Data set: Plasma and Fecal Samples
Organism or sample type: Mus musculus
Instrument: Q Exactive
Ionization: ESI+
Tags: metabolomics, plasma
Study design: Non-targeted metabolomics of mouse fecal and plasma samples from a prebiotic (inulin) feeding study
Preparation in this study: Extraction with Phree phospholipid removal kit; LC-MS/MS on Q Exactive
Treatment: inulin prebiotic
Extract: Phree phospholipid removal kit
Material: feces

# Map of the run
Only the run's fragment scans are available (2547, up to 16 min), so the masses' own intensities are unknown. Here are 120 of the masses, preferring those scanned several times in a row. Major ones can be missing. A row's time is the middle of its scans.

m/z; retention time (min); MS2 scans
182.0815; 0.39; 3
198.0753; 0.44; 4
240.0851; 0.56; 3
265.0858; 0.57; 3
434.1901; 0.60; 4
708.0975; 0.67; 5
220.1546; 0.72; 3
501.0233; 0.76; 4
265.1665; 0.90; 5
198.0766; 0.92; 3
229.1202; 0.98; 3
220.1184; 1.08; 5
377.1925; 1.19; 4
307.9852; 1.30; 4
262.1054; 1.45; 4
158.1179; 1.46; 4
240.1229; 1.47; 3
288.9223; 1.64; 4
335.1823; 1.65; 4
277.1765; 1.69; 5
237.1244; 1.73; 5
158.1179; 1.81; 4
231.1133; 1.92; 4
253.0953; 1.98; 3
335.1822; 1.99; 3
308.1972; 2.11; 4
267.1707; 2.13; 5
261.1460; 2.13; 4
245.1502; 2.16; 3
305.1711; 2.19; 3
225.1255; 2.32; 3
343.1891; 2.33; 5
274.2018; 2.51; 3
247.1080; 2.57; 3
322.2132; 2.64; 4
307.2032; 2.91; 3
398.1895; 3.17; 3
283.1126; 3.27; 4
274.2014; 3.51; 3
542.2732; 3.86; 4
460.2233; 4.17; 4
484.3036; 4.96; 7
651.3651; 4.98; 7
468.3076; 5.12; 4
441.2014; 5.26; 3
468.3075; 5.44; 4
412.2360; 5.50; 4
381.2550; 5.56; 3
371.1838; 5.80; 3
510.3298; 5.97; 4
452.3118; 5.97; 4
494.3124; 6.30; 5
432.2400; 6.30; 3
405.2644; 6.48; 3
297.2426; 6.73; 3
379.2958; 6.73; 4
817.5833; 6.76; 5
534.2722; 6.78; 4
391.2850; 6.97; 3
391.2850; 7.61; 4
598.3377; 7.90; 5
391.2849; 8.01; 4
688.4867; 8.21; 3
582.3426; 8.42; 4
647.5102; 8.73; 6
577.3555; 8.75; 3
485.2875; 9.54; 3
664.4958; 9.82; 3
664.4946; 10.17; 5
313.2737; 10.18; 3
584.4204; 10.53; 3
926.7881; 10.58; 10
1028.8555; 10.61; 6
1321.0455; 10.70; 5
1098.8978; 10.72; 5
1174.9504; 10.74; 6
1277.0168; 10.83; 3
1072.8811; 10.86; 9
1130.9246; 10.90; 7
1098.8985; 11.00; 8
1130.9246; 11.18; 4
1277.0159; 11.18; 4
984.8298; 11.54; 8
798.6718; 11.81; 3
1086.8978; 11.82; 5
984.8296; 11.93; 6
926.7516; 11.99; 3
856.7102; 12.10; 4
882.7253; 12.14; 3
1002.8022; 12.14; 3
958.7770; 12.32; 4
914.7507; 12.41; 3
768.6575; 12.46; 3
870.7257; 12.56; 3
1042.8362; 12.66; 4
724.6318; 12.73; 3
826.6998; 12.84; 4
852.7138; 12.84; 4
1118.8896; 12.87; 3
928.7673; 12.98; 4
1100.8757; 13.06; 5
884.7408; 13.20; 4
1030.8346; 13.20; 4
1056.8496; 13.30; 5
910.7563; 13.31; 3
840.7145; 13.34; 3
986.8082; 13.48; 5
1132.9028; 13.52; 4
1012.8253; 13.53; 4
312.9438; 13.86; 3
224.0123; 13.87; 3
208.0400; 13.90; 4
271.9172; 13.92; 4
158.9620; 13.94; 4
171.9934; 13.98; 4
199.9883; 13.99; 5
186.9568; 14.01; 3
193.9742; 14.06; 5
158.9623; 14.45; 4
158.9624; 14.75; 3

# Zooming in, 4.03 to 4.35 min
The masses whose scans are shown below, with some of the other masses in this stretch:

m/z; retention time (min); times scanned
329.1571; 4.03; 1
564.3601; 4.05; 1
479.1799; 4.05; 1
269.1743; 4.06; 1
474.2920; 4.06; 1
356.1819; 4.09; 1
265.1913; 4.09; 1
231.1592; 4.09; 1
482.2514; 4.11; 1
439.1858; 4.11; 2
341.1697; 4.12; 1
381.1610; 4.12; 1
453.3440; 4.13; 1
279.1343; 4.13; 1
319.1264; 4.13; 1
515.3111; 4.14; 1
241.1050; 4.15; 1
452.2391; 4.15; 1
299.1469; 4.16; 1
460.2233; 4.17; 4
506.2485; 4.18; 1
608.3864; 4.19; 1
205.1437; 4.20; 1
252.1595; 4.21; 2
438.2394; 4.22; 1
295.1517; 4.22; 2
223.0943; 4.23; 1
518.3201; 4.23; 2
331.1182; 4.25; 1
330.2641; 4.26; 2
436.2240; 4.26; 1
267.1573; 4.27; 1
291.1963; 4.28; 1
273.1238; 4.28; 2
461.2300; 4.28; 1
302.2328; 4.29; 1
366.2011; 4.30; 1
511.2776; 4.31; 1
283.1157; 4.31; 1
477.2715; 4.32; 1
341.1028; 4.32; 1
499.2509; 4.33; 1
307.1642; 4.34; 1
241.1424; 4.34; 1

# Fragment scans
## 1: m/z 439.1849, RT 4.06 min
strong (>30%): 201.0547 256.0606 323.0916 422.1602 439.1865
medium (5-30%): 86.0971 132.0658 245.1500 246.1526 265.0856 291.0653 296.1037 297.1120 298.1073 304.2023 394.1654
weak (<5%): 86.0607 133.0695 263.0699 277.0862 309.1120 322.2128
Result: Ion formula C24H27N2O6+; adduct and structure open.
Peaks:
  439.1865: C24H27N2O6+ (precursor)
  422.1602: C24H24NO6+ (loss of NH3)
  394.1654: C23H24NO5+ (loss of CH3NO)
  323.0916: C19H15O5+
  309.1120: C19H17O4+
  298.1073: C17H16NO4+
  297.1120: C18H17O4+
  291.0653: C18H11O4+
  265.0856: C17H13O3+
  263.0699: C17H11O3+
  256.0606: C14H10NO4+
  201.0547: C12H9O3+
  132.0658: C5H10NO3+
  86.0971: C5H12N+
  86.0607: C4H8NO+

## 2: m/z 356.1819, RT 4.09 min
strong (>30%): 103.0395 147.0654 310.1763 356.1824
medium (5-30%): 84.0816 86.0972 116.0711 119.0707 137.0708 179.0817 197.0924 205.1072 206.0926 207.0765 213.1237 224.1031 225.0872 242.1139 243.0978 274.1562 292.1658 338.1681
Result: Tentative composition C16H26N3O6+.
Peaks:
  356.1824: C16H26N3O6+ (precursor)
  310.1763: C15H24N3O4+ (loss of CH2O2)
  292.1658: C15H22N3O3+ (loss of CH2O2 + H2O)
  274.1562: C15H20N3O2+
  243.0978: C10H15N2O5+
  242.1139: C10H16N3O4+
  225.0872: C10H13N2O4+
  224.1031: C10H14N3O3+
  213.1237: C10H17N2O3+
  207.0765: C10H11N2O3+
  206.0926: C10H12N3O2+
  205.1072: C9H17O5+
  197.0924: C9H13N2O3+
  179.0817: C9H11N2O2+
  147.0654: C6H11O4+
  137.0708: C7H9N2O+
  119.0707: C5H11O3+
  116.0711: C5H10NO2+
  103.0395: C4H7O3+
  86.0972: C5H12N+
  84.0816: C5H10N+

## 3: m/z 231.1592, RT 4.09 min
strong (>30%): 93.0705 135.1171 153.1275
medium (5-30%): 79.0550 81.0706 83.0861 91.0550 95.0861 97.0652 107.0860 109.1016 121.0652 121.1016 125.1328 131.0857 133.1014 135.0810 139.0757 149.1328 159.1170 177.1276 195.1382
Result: C12H23O4+; most likely C12H22O4 as [M+H]+. No structure assigned.
Peaks:
  195.1382: C12H19O2+ (loss of 2 H2O)
  177.1276: C12H17O+ (loss of 3 H2O)
  159.1170: C12H15+
  153.1275: C10H17O+ (loss of C2H6O3)
  149.1328: C11H17+
  135.1171: C10H15+
  135.0810: C9H11O+
  133.1014: C10H13+
  131.0857: C10H11+
  125.1328: C9H17+
  121.1016: C9H13+
  121.0652: C8H9O+
  109.1016: C8H13+
  107.0860: C8H11+
  97.0652: C6H9O+
  95.0861: C7H11+
  93.0705: C7H9+
  91.0550: C7H7+
  83.0861: C6H11+
  81.0706: C6H9+
  79.0550: C6H7+

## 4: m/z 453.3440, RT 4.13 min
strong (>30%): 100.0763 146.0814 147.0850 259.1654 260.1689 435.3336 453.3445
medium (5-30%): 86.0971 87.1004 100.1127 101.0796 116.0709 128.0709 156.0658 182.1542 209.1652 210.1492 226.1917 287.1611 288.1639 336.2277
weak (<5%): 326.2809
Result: Tentative composition C24H45N4O4+.
Structure candidates for C24H44N4O4 [M+H]+, most likely first:
  O=C1CCCCC(=O)NCCCCCCNC(=O)CCCCC(=O)NCCCCCCN1: 28%
  O=C1CCCCCNC(=O)CCCCCNC(=O)CCCCCNC(=O)CCCCCN1: 18%
  not listed: 54%
Peaks:
  453.3445: C24H45N4O4+ (precursor)
  435.3336: C24H43N4O3+ (loss of H2O)
  336.2277: C18H30N3O3+
  326.2809: C18H36N3O2+
  259.1654: C12H23N2O4+
  226.1917: C12H24N3O+
  210.1492: C12H20NO2+
  209.1652: C12H21N2O+
  182.1542: C11H20NO+
  156.0658: C7H10NO3+
  146.0814: C6H12NO3+
  128.0709: C6H10NO2+
  116.0709: C5H10NO2+
  100.1127: C6H14N+
  100.0763: C5H10NO+
  86.0971: C5H12N+

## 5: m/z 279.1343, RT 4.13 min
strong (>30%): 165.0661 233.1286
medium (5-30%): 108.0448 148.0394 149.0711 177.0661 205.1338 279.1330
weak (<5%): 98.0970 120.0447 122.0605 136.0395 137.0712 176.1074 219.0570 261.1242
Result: Ion formula C14H19N2O4+; adduct and structure open. Likely class: Carboxylic acids and derivatives.
Peaks:
  279.1330: C14H19N2O4+ (precursor)
  233.1286: C13H17N2O2+ (loss of CH2O2)
  205.1338: C12H17N2O+ (loss of C2H2O3)
  177.0661: C9H9N2O2+
  165.0661: C8H9N2O2+
  149.0711: C8H9N2O+
  148.0394: C8H6NO2+
  120.0447: C7H6NO+
  108.0448: C6H6NO+
  98.0970: C6H12N+

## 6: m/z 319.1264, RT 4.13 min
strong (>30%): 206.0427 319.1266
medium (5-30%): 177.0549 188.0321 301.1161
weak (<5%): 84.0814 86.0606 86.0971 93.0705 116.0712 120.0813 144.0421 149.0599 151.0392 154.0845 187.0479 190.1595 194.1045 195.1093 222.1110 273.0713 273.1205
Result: C14H20N2NaO5+; most likely C14H20N2O5 as [M+Na]+. No structure assigned.
Structure candidates for C14H20N2O5 [M+Na]+, most likely first:
  CCC(C)C(NC(=O)CCCN1C(=O)C=CC1=O)C(=O)O (in silico): 6%
  CC(C)CC(NC(=O)CCCN1C(=O)C=CC1=O)C(=O)O (in silico): 5%
  not listed: 89%
Peaks:
  319.1266: C14H20N2NaO5+ (precursor)
  301.1161: C14H18N2NaO4+ (loss of H2O)
  273.1205: C13H18N2NaO3+ (loss of CH2O2)
  206.0427: C8H9NNaO4+
  188.0321: C8H7NNaO3+
  177.0549: C10H9O3+
  151.0392: C8H7O3+
  149.0599: C9H9O2+
  144.0421: C7H7NNaO+
  86.0606: C4H8NO+
  84.0814: C5H10N+

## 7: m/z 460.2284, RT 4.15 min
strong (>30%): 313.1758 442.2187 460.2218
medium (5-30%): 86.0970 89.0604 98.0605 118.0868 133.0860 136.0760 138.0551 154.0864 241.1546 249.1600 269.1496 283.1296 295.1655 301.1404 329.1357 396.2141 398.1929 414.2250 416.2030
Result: Tentative formulas, best first: C20H34N3O9+ 0.70. If right, neutral C20H33N3O9, [M+H]+. Under C20H34N3O9+: assigned product ions: 442.2187 C20H32N3O8+, 416.2030 C18H30N3O8+, 414.2250 C19H32N3O7+, 398.1929 C18H28N3O7+, 396.2141 C19H30N3O6+, 329.1357 C14H21N2O7+, 313.1758 C15H25N2O5+, 301.1404 C13H21N2O6+, 295.1655 C15H23N2O4+, 283.1296 C13H19N2O5+, 269.1496 C13H21N2O4+, 249.1600 C14H21N2O2+, 241.1546 C12H21N2O3+, 154.0864 C8H12NO2+, 138.0551 C7H8NO2+, 136.0760 C8H10NO+, 133.0860 C6H13O3+, 118.0868 C5H12NO2+, 98.0605 C5H8NO+, 89.0604 C4H9O2+, 86.0970 C5H12N+. Mass differences fit H2O to 442.2187, CH2O2 to 414.2250, CH2O2 + H2O to 396.2141.

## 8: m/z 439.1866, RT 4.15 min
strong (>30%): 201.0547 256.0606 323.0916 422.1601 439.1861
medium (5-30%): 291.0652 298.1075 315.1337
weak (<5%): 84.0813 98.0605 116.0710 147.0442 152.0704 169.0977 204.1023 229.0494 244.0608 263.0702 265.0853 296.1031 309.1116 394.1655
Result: C24H27N2O6+; most likely C24H26N2O6 as [M+H]+. No structure assigned.
Peaks:
  439.1861: C24H27N2O6+ (precursor)
  422.1601: C24H24NO6+ (loss of NH3)
  394.1655: C23H24NO5+ (loss of CH3NO)
  323.0916: C19H15O5+
  315.1337: C17H19N2O4+
  298.1075: C17H16NO4+
  291.0652: C18H11O4+
  256.0606: C14H10NO4+
  201.0547: C12H9O3+

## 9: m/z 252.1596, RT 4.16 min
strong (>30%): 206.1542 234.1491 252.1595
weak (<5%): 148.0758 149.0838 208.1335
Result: C14H22NO3+; most likely C14H21NO3 as [M+H]+. No structure assigned.
Structure candidates for C14H21NO3 [M+H]+, most likely first:
  CC(C)CC(NCCc1ccc(O)cc1)C(=O)O: 10%
  8-(5-hydroxy-6-methyl-2-pyridinyl)octanoic acid, Cc1nc(CCCCCCCC(=O)O)ccc1O: 6%
  2-[(2-hydroxy-2-phenylethyl)amino]-4-methylpentanoic acid, CC(C)CC(NCC(O)c1ccccc1)C(=O)O: 5%
  not listed: 79%
Peaks:
  252.1595: C14H22NO3+ (precursor)
  234.1491: C14H20NO2+ (loss of H2O)
  206.1542: C13H20NO+ (loss of CH2O2)

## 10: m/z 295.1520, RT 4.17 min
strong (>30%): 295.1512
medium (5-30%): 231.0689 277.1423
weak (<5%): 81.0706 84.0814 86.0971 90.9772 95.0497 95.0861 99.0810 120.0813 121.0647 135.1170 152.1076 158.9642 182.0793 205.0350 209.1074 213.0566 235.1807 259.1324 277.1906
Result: Mass differences fit H2O to 277.1423, 2 H2O to 259.1324. Fragments with one fitting formula: 152.1076 C9H14NO+, 135.1170 C10H15+, 120.0813 C8H10N+, 99.0810 C6H11O+, 95.0861 C7H11+, 95.0497 C6H7O+, 86.0971 C5H12N+, 84.0814 C5H10N+, 81.0706 C6H9+. Possible markers: 120.0813 (phenylalanine immonium), 84.0814 (lysine or pipecolate immonium).

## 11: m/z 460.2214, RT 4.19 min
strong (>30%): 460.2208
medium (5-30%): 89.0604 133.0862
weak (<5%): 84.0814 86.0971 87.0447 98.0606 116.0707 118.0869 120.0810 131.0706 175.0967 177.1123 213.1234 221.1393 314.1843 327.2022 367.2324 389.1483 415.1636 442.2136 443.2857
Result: Tentatively Dicoumaroyl Spermidine, O=C(C=Cc1ccc(O)cc1)NCCCCNCCCNC(=O)C=Cc1ccc(O)cc1 or a related isomer (C25H31N3O4, [M+Na]+). This ion alone may not settle the call.
Peaks:
  460.2208: C25H31N3NaO4+ (precursor)
  131.0706: C6H11O3+
  118.0869: C5H12NO2+
  116.0707: C5H10NO2+
  87.0447: C4H7O2+
  86.0971: C5H12N+
  84.0814: C5H10N+

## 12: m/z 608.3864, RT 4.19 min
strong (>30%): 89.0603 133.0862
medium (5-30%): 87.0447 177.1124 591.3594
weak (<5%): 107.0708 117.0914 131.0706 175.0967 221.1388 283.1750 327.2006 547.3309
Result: Tentative: HO-PEG13-OH (C26H54O14, [M+NH4]+), OCCOCCOCCOCCOCCOCCOCCOCCOCCOCCOCCOCCOCCO, or a close isomer.
Peaks:
  221.1388: C10H21O5+
  177.1124: C8H17O4+
  133.0862: C6H13O3+
  117.0914: C6H13O2+
  89.0603: C4H9O2+
  87.0447: C4H7O2+

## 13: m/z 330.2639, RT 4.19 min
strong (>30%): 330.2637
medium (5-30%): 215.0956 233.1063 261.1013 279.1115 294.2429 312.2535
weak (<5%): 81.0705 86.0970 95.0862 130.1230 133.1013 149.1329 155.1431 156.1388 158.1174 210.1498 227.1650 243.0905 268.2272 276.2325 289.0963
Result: C18H36NO4+; most likely C18H35NO4 as [M+H]+. No structure assigned.
Peaks:
  330.2637: C18H36NO4+ (precursor)
  312.2535: C18H34NO3+ (loss of H2O)
  294.2429: C18H32NO2+ (loss of 2 H2O)
  276.2325: C18H30NO+ (loss of 3 H2O)
  268.2272: C16H30NO2+ (loss of C2H6O2)
  227.1650: C13H23O3+
  158.1174: C8H16NO2+
  156.1388: C9H18NO+
  155.1431: C10H19O+
  149.1329: C11H17+
  133.1013: C10H13+
  130.1230: C7H16NO+
  95.0862: C7H11+
  86.0970: C5H12N+
  81.0705: C6H9+

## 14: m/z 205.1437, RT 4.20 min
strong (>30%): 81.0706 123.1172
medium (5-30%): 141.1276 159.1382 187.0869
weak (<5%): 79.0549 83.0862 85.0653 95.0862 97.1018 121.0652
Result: C10H21O4+; most likely C10H20O4 as [M+H]+. No structure assigned.
Structure candidates for C10H20O4 [M+H]+, most likely first:
  2,10-dihydroxydecanoic acid, O=C(O)C(O)CCCCCCCCO: 15%
  not listed: 85%
Peaks:
  159.1382: C9H19O2+ (loss of CH2O2)
  141.1276: C9H17O+ (loss of CH2O2 + H2O)
  123.1172: C9H15+
  81.0706: C6H9+

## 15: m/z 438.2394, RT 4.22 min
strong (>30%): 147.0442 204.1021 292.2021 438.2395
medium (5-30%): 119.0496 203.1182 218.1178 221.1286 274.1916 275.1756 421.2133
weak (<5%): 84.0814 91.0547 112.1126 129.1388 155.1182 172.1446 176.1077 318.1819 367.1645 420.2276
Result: Level 3: C25H31N3O4 | [M+H]+ | Dicoumaroyl Spermidine or isomer | c1(O)ccc(C=CC(=O)NCCCCNCCCNC(=O)C=Cc2ccc(O)cc2)cc1.
Peaks:
  438.2395: C25H32N3O4+ (precursor)
  421.2133: C25H29N2O4+ (loss of NH3)
  420.2276: C25H30N3O3+ (loss of H2O)
  318.1819: C17H24N3O3+
  292.2021: C16H26N3O2+
  275.1756: C16H23N2O2+
  274.1916: C16H24N3O+
  221.1286: C12H17N2O2+
  204.1021: C12H14NO2+
  203.1182: C12H15N2O+
  172.1446: C8H18N3O+
  147.0442: C9H7O2+
  129.1388: C7H17N2+
  119.0496: C8H7O+

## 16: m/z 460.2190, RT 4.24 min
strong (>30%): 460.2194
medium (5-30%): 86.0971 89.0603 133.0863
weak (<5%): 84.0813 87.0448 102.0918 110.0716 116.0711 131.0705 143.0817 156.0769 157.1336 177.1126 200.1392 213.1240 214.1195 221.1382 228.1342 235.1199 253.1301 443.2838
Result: Tentatively Dicoumaroyl Spermidine, O=C(C=Cc1ccc(O)cc1)NCCCCNCCCNC(=O)C=Cc1ccc(O)cc1 or a related isomer (C25H31N3O4, [M+Na]+). This ion alone may not settle the call.
Peaks:
  460.2194: C25H31N3NaO4+ (precursor)
  235.1199: C13H17NO3+•
  228.1342: C10H18N3O3+
  214.1195: C9H16N3O3+
  213.1240: C10H17N2O3+
  200.1392: C9H18N3O2+
  157.1336: C8H17N2O+
  156.0769: C6H10N3O2+
  143.0817: C6H11N2O2+
  131.0705: C6H11O3+
  116.0711: C5H10NO2+
  110.0716: C5H8N3+
  102.0918: C5H12NO+
  87.0448: C4H7O2+
  86.0971: C5H12N+
  84.0813: C5H10N+

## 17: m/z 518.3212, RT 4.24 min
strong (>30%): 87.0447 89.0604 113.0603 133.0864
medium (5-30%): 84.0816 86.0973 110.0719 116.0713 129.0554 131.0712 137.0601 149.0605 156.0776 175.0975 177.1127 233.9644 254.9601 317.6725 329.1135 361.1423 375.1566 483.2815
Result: Tentative composition C22H48NO12+.
Peaks:
  483.2815: C22H43O11+ (loss of H2O + NH3)
  177.1127: C8H17O4+
  175.0975: C8H15O4+
  149.0605: C9H9O2+
  137.0601: C8H9O2+
  133.0864: C6H13O3+
  131.0712: C6H11O3+
  129.0554: C6H9O3+
  113.0603: C6H9O2+
  89.0604: C4H9O2+
  87.0447: C4H7O2+

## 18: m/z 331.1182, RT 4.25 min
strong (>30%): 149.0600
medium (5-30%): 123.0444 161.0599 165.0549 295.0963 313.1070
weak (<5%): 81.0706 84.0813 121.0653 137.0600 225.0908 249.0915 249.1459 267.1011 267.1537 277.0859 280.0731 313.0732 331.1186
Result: C18H19O6+; most likely C18H18O6 as [M+H]+. No structure assigned. Likely class: Furanoid lignans.
Structure candidates for C18H18O6 [M+H]+, most likely first:
  3,4-bis[(3,4-dihydroxyphenyl)methyl]oxolan-2-one, O=C1OCC(Cc2ccc(O)c(O)c2)C1Cc1ccc(O)c(O)c1: 13%
  O=C1OCC(Cc2cc(O)cc(O)c2)C1Cc1cc(O)cc(O)c1 (in silico): 6%
  not listed: 81%
Peaks:
  331.1186: C18H19O6+ (precursor)
  313.1070: C18H17O5+ (loss of H2O)
  295.0963: C18H15O4+ (loss of 2 H2O)
  165.0549: C9H9O3+
  161.0599: C10H9O2+
  149.0600: C9H9O2+
  123.0444: C7H7O2+

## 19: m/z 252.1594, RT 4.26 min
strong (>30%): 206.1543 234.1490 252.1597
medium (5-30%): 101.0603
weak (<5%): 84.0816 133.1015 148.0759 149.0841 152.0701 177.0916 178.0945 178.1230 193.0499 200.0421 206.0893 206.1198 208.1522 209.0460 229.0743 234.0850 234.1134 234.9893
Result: C14H22NO3+; most likely C14H21NO3 as [M+H]+. No structure assigned.
Structure candidates for C14H21NO3 [M+H]+, most likely first:
  CC(C)CC(NCCc1ccc(O)cc1)C(=O)O: 10%
  8-(5-hydroxy-6-methyl-2-pyridinyl)octanoic acid, Cc1nc(CCCCCCCC(=O)O)ccc1O: 6%
  2-[(2-hydroxy-2-phenylethyl)amino]-4-methylpentanoic acid, CC(C)CC(NCC(O)c1ccccc1)C(=O)O: 5%
  not listed: 79%
Peaks:
  252.1597: C14H22NO3+ (precursor)
  234.1490: C14H20NO2+ (loss of H2O)
  206.1543: C13H20NO+ (loss of CH2O2)
  101.0603: C5H9O2+

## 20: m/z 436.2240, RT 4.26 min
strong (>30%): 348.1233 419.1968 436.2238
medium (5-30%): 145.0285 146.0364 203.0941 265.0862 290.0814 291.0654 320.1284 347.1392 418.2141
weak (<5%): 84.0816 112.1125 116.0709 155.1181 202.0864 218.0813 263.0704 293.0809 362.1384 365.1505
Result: C25H30N3O4+; most likely C25H29N3O4 as [M+H]+. No structure assigned.
Structure candidates for C25H29N3O4 [M+H]+, most likely first:
  Cadabicine, O=C1C=Cc2ccc(O)c(c2)Oc2ccc(cc2)C=CC(=O)NCCCNCCCCN1: 28%
  O=C1C=Cc2ccc(cc2)Oc2cc(ccc2O)C=CC(=O)NCCCNCCCCN1 (in silico): 8%
  not listed: 64%
Peaks:
  436.2238: C25H30N3O4+ (precursor)
  419.1968: C25H27N2O4+ (loss of NH3)
  418.2141: C25H28N3O3+ (loss of H2O)
  365.1505: C21H21N2O4+ (loss of C4H9N)
  362.1384: C22H20NO4+ (loss of C3H10N2)
  348.1233: C21H18NO4+ (loss of C4H12N2)
  347.1392: C21H19N2O3+ (loss of C4H11NO)
  320.1284: C20H18NO3+
  293.0809: C18H13O4+
  291.0654: C18H11O4+
  290.0814: C18H12NO3+
  265.0862: C17H13O3+
  263.0704: C17H11O3+
  203.0941: C12H13NO2+•
  145.0285: C9H5O2+
  116.0709: C5H10NO2+
  84.0816: C5H10N+

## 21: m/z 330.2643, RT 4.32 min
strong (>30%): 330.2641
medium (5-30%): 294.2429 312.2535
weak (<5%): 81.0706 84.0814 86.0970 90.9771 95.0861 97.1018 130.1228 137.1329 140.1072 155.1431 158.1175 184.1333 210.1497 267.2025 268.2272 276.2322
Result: C18H36NO4+; most likely C18H35NO4 as [M+H]+. No structure assigned.
Peaks:
  330.2641: C18H36NO4+ (precursor)
  312.2535: C18H34NO3+ (loss of H2O)
  294.2429: C18H32NO2+ (loss of 2 H2O)
  276.2322: C18H30NO+ (loss of 3 H2O)
  268.2272: C16H30NO2+ (loss of C2H6O2)
  184.1333: C10H18NO2+
  158.1175: C8H16NO2+
  155.1431: C10H19O+
  137.1329: C10H17+
  130.1228: C7H16NO+
  97.1018: C7H13+
  95.0861: C7H11+
  86.0970: C5H12N+
  81.0706: C6H9+

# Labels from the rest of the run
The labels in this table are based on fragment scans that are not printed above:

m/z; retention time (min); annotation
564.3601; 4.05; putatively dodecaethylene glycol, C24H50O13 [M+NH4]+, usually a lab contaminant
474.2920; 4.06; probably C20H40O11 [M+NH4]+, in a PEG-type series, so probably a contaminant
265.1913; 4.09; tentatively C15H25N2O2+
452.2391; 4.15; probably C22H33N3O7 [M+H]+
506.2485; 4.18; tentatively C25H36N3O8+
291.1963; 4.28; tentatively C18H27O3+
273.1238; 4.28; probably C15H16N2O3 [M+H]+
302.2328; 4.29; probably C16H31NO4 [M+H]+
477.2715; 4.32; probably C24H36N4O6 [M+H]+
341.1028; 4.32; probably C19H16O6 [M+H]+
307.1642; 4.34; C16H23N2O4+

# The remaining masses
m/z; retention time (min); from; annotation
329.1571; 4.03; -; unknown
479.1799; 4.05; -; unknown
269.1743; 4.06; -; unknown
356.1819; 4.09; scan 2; tentatively C16H26N3O6+
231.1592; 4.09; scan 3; probably C12H22O4 [M+H]+
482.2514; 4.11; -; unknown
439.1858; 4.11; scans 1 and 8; probably C24H26N2O6 [M+H]+
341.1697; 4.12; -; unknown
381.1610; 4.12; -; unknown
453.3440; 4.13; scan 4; tentatively C24H45N4O4+
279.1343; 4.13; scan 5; C14H19N2O4+
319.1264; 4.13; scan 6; probably C14H20N2O5 [M+Na]+
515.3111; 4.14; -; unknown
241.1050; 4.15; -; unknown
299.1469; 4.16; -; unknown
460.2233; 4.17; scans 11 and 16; tentatively Dicoumaroyl Spermidine or an isomer, C25H31N3O4 [M+Na]+
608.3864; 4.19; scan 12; tentatively HO-PEG13-OH or an isomer, C26H54O14 [M+NH4]+, usually a lab contaminant
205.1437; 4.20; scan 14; probably C10H20O4 [M+H]+
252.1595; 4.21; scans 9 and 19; probably C14H21NO3 [M+H]+
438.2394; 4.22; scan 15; tentatively Dicoumaroyl Spermidine or an isomer, C25H31N3O4 [M+H]+
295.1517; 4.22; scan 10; unknown
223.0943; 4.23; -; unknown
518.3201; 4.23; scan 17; tentatively C22H48NO12+, in a PEG-type series, so probably a contaminant
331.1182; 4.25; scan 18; probably C18H18O6 [M+H]+
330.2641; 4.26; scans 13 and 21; probably C18H35NO4 [M+H]+
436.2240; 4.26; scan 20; probably C25H29N3O4 [M+H]+
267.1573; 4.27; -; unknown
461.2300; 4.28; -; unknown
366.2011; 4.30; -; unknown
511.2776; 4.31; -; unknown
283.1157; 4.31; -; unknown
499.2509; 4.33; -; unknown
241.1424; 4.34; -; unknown